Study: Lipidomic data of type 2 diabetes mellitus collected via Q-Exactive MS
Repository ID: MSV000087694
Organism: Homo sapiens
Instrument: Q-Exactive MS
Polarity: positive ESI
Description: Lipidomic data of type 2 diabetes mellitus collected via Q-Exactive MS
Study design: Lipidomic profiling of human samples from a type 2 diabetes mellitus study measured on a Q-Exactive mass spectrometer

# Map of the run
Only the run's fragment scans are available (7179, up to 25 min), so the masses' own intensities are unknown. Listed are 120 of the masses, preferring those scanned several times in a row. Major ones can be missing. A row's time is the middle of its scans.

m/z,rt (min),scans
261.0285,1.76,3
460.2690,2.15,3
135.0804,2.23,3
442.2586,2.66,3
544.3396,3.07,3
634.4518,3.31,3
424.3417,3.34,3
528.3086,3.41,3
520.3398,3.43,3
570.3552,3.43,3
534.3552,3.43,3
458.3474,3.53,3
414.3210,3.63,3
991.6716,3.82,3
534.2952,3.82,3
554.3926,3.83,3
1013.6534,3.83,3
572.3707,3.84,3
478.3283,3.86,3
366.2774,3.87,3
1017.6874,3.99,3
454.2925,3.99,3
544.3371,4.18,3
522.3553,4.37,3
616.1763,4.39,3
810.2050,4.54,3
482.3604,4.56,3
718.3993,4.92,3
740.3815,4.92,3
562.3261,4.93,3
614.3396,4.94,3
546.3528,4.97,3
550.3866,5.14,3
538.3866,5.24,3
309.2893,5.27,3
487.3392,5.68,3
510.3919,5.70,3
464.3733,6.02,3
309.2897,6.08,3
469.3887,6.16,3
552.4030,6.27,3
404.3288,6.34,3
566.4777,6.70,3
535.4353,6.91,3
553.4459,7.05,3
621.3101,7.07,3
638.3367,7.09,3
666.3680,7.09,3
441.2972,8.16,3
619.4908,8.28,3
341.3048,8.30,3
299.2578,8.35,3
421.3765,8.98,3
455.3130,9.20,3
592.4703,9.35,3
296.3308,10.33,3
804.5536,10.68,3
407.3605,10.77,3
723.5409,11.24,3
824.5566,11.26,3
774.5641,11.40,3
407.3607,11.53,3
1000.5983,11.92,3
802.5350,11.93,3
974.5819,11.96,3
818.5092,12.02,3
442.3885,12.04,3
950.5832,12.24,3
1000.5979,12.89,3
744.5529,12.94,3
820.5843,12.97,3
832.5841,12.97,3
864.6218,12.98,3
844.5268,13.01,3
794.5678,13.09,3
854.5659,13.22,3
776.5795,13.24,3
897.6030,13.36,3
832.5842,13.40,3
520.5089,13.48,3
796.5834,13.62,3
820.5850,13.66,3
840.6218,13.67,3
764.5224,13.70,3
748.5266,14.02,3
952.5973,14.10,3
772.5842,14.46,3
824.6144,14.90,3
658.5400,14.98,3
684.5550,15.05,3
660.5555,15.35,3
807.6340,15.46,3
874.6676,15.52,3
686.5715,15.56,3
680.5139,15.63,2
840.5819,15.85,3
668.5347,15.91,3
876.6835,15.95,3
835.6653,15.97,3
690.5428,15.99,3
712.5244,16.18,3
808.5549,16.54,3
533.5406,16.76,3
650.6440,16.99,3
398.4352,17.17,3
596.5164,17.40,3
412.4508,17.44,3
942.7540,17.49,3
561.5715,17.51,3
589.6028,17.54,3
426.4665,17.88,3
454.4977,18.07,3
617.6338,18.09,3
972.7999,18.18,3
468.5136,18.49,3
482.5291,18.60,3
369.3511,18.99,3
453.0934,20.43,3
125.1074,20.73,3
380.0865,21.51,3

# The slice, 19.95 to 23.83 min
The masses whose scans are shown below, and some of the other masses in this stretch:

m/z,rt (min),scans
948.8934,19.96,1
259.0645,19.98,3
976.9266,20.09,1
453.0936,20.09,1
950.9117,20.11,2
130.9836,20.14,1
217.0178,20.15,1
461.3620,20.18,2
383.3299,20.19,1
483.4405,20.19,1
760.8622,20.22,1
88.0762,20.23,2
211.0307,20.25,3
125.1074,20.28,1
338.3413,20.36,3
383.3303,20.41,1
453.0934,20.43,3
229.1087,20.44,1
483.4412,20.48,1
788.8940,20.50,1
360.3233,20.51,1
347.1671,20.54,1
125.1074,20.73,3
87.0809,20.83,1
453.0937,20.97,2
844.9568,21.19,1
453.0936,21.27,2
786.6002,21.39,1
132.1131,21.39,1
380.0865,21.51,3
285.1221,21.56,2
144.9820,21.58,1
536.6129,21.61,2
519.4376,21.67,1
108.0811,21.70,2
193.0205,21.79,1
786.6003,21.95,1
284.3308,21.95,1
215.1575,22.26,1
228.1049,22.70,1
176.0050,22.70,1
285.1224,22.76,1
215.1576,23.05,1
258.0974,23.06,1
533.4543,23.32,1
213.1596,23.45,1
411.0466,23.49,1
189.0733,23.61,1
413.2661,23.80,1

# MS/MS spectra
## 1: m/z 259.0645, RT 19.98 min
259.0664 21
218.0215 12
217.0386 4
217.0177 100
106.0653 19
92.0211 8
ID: Formula only (level 4): C12H10N4OS, [M+H]+.
Annotated peaks:
  259.0664 C12H11N4OS+ (precursor)
  217.0177 C9H5N4OS+ loss of C3H6
  106.0653 C7H8N+

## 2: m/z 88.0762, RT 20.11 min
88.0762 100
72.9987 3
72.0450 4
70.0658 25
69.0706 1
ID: Ion formula C4H10NO+; adduct and structure open. (p = 0.92).
Possible structures (probability):
  Diethanolamine, OCCNCCO as [M+H-H2O]+ (0.28)
  1,2-dimethylaziridin-2-ol, CN1CC1(C)O as [M+H]+ (0.05)
  2-(1-Aziridinyl)ethanol, OCCN1CC1 as [M+H]+ (0.04)
  something else (0.63)
Annotated peaks:
  88.0762 C4H10NO+ (precursor)
  72.0450 C3H6NO+ loss of CH4
  70.0658 C4H8N+ loss of H2O

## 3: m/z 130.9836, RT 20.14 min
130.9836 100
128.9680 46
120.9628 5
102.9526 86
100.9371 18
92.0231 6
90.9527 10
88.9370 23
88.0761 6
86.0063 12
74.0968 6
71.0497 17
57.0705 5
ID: Neutral losses: C2H4 to 102.9526, C3H6 to 88.9370. No formula scored well. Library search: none.

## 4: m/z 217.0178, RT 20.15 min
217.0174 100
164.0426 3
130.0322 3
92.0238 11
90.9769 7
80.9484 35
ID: Likely inorganic or metal-containing ion. (p = 0.80)

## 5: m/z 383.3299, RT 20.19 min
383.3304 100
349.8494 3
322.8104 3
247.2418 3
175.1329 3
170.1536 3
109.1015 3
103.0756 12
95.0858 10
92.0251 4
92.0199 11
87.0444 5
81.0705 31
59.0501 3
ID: Ion formula probably C27H43O+. (p = 0.59).
Possible structures for C27H42O [M+H]+ (probability):
  3,5-cholestadien-7-one, CC(C)CCCC(C)C1CCC2C3C(=O)C=C4C=CCCC4(C)C3CCC12C (0.41)
  something else (0.59)
Annotated peaks:
  383.3304 C27H43O+ (precursor)
  247.2418 C18H31+
  109.1015 C8H13+
  95.0858 C7H11+
  92.0251 C6H4O+•
  81.0705 C6H9+
  59.0501 C3H7O+

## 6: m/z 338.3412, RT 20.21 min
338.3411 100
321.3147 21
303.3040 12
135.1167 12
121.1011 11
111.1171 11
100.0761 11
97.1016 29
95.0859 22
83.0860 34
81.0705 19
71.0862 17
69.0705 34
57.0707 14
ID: C22H44NO+; most likely C22H43NO as [M+H]+. No structure assigned. (p = 0.95). Class: Fatty Acyls.
Annotated peaks:
  338.3411 C22H44NO+ (precursor)
  135.1167 C10H15+
  121.1011 C9H13+
  111.1171 C8H15+
  100.0761 C5H10NO+
  97.1016 C7H13+
  95.0859 C7H11+
  83.0860 C6H11+
  81.0705 C6H9+
  71.0862 C5H11+
  69.0705 C5H9+
  57.0707 C4H9+

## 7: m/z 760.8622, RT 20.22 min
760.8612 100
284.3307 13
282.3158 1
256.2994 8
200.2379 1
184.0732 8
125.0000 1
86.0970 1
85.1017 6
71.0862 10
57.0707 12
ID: By mass alone: 86.0970 C5H12N+, 85.1017 C6H13+, 71.0862 C5H11+. No formula scored well. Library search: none.

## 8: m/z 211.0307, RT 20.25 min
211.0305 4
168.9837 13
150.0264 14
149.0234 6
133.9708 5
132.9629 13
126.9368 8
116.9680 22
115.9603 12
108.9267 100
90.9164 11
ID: Likely inorganic or metal-containing ion. (p = 0.80)

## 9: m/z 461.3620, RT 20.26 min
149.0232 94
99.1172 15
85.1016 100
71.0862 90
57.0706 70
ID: Tentatively CC(C)CCCCCCCCOC(=O)c1ccccc1C(=O)OCCCCCCCC(C)C or a related isomer (C29H48O4, [M+H]+). (p = 0.51). Class: Benzene and substituted derivatives.
Possible structures for C29H48O4 [M+H]+ (probability):
  CC(C)CCCCCCCCOC(=O)c1ccccc1C(=O)OCCCCCCCC(C)C (0.16)
  1-O-decyl 2-O-undecyl benzene-1,2-dicarboxylate, CCCCCCCCCCCOC(=O)c1ccccc1C(=O)OCCCCCCCCCC (0.08)
  CC(C)CCCCCCCCCCOC(=O)c1ccccc1C(=O)OCCCCCC(C)C (0.05)
  1-O-decyl 2-O-(9-methyldecyl) benzene-1,2-dicarboxylate, CCCCCCCCCCOC(=O)c1ccccc1C(=O)OCCCCCCCCC(C)C (0.04)
  2-O-(8-methylnonyl) 1-O-undecyl benzene-1,2-dicarboxylate, CCCCCCCCCCCOC(=O)c1ccccc1C(=O)OCCCCCCCC(C)C (0.03)
  something else (0.64)
Annotated peaks:
  149.0232 C8H5O3+
  99.1172 C7H15+
  85.1016 C6H13+
  71.0862 C5H11+
  57.0706 C4H9+

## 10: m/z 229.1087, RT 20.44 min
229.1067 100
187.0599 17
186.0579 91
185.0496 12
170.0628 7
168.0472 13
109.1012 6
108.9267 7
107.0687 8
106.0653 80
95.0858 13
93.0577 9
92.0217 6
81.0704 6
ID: By mass alone: 109.1012 C8H13+, 106.0653 C7H8N+, 95.0858 C7H11+, 81.0704 C6H9+. No formula scored well. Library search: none.

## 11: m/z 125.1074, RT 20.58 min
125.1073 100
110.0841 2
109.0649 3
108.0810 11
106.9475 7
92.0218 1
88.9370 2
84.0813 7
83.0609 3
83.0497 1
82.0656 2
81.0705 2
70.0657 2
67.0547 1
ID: Ion formula C7H13N2+; adduct and structure open. (p = 0.97).
Annotated peaks:
  125.1073 C7H13N2+ (precursor)
  108.0810 C7H10N+ loss of NH3
  84.0813 C5H10N+ loss of C2H3N
  83.0609 C4H7N2+ loss of C3H6
  82.0656 C5H8N+ loss of C2H5N
  81.0705 C6H9+ loss of CH4N2
  70.0657 C4H8N+ loss of C3H5N
  67.0547 C5H7+ loss of C2H6N2

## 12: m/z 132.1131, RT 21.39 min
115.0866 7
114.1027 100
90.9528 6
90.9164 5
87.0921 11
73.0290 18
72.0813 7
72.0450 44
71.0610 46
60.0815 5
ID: Ion formula C5H14N3O+; adduct and structure open. (p = 1.00).
Annotated peaks:
  115.0866 C5H11N2O+ loss of NH3
  114.1027 C5H12N3+ loss of H2O
  87.0921 C4H11N2+ loss of CH3NO
  72.0813 C4H10N+ loss of CH4N2O
  72.0450 C3H6NO+ loss of C2H8N2
  71.0610 C3H7N2+ loss of C2H7NO
  60.0815 C3H10N+ loss of C2H4N2O

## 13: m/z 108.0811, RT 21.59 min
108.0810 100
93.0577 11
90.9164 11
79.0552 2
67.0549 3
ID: Ion formula C7H10N+; adduct and structure open. (p = 0.98).
Annotated peaks:
  108.0810 C7H10N+ (precursor)
  93.0577 C6H7N+•
  79.0552 C6H7+ loss of CH3N
  67.0549 C5H7+ loss of C2H3N

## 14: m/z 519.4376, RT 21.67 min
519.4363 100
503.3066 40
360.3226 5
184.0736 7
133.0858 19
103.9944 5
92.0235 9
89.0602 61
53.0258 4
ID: By mass alone: 133.0858 C6H13O3+, 89.0602 C4H9O2+. Commonly read as 133.0858 (polyethylene glycol unit), 89.0602 (polyethylene glycol unit), though other structures fit. No formula scored well. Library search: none.

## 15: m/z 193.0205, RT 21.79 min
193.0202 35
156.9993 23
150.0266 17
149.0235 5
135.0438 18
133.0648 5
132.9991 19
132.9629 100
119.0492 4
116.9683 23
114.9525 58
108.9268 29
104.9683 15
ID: Neutral losses: 2 H2O to 156.9993, C2H4O2 to 132.9991. No formula scored well. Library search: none.

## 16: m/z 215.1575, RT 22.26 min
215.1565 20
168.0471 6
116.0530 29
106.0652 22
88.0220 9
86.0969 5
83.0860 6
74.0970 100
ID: [M+H]+ of C11H22N2S; best candidate, uncertain: 3-cyclohexyl-1,1-diethylthiourea, CCN(CC)C(=S)NC1CCCCC1. (p = 0.57). Class: Thioureas.
Possible structures for C11H22N2S [M+H]+ (probability):
  3-cyclohexyl-1,1-diethylthiourea, CCN(CC)C(=S)NC1CCCCC1 (0.57)
  something else (0.43)
Annotated peaks:
  215.1565 C11H23N2S+ (precursor)
  116.0530 C5H10NS+ loss of C6H13N
  106.0652 C7H8N+
  88.0220 C3H6NS+
  86.0969 C5H12N+
  83.0860 C6H11+
  74.0970 C4H12N+

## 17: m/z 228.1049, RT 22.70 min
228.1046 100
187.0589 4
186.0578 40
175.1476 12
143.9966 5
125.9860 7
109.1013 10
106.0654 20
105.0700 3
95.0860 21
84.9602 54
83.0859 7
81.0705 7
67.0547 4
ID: Neutral losses: C3H6 to 186.0578. By mass alone: 109.1013 C8H13+, 106.0654 C7H8N+, 105.0700 C8H9+, 95.0860 C7H11+, 83.0859 C6H11+, 81.0705 C6H9+, 67.0547 C5H7+. No formula scored well. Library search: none.

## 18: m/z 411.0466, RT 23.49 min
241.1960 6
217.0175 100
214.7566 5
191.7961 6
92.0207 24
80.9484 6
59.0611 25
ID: Ranked ion formulas (unconfirmed): C18H21BrClN2O2+ 0.10. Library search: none.

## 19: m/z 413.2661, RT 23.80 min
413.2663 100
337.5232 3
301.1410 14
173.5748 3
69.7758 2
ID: C24H38NaO4+; most likely C24H38O4 as [M+Na]+. No structure assigned. (p = 0.88). Class: Benzene and substituted derivatives. This scan alone may not settle the call.
Possible structures for C24H38O4 [M+Na]+ (probability):
  Dioctyl Phthalate, CCCCCCCCOC(=O)c1ccccc1C(=O)OCCCCCCCC (0.43)
  Diisooctyl phthalate, CC(C)CCCCCOC(=O)c1ccccc1C(=O)OCCCCCC(C)C (0.12)
  bis(2-methylheptyl) benzene-1,2-dicarboxylate, CCCCCC(C)COC(=O)c1ccccc1C(=O)OCC(C)CCCCC (0.04)
  something else (0.41)
Annotated peaks:
  413.2663 C24H38NaO4+ (precursor)
  301.1410 C16H22NaO4+

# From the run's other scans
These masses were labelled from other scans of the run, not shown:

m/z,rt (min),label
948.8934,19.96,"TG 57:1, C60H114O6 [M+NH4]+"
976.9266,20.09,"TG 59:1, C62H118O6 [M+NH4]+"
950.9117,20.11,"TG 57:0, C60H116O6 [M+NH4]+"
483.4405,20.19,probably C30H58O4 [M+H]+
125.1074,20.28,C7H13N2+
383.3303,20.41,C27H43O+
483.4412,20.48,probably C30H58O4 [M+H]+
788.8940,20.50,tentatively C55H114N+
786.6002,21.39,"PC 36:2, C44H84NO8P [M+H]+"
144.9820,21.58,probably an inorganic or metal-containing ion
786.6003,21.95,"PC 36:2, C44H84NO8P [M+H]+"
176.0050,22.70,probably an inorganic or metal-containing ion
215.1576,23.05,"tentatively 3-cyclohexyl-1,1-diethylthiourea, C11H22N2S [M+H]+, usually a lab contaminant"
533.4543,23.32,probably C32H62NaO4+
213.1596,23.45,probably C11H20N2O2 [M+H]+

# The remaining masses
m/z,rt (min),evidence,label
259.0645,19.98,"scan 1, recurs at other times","probably C12H10N4OS [M+H]+ (perhaps background, or a peak's tail)"
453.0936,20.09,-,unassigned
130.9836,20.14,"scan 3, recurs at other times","unassigned (perhaps background, or a peak's tail)"
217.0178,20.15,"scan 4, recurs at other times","probably an inorganic or metal-containing ion (perhaps background, or a peak's tail)"
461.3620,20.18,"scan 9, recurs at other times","tentatively CC(C)CCCCCCCCOC(=O)c1ccccc1C(=O)OCCCCCCCC(C)C or an isomer, C29H48O4 [M+H]+, usually a lab contaminant (perhaps background, or a peak's tail)"
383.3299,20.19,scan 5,tentatively C27H43O+
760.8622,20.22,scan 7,unassigned
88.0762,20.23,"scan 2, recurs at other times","C4H10NO+ (perhaps background, or a peak's tail)"
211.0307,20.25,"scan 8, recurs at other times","probably an inorganic or metal-containing ion (perhaps background, or a peak's tail)"
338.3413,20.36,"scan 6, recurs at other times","probably C22H43NO [M+H]+ (perhaps background, or a peak's tail)"
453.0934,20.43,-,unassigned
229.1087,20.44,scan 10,unassigned
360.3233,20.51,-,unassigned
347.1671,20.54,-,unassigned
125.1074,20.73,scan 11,C7H13N2+
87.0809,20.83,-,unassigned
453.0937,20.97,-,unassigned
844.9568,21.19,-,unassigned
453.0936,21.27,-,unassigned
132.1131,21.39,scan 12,C5H14N3O+
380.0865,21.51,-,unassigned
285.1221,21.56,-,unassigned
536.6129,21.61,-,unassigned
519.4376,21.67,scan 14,unassigned
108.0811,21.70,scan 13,C7H10N+
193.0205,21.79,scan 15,unassigned
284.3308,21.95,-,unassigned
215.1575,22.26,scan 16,"tentatively 3-cyclohexyl-1,1-diethylthiourea, C11H22N2S [M+H]+, usually a lab contaminant"
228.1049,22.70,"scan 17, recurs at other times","unassigned (perhaps background, or a peak's tail)"
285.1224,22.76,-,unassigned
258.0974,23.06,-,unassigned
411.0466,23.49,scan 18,unassigned
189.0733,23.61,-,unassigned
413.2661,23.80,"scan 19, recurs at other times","probably C24H38O4 [M+Na]+ (perhaps background, or a peak's tail)"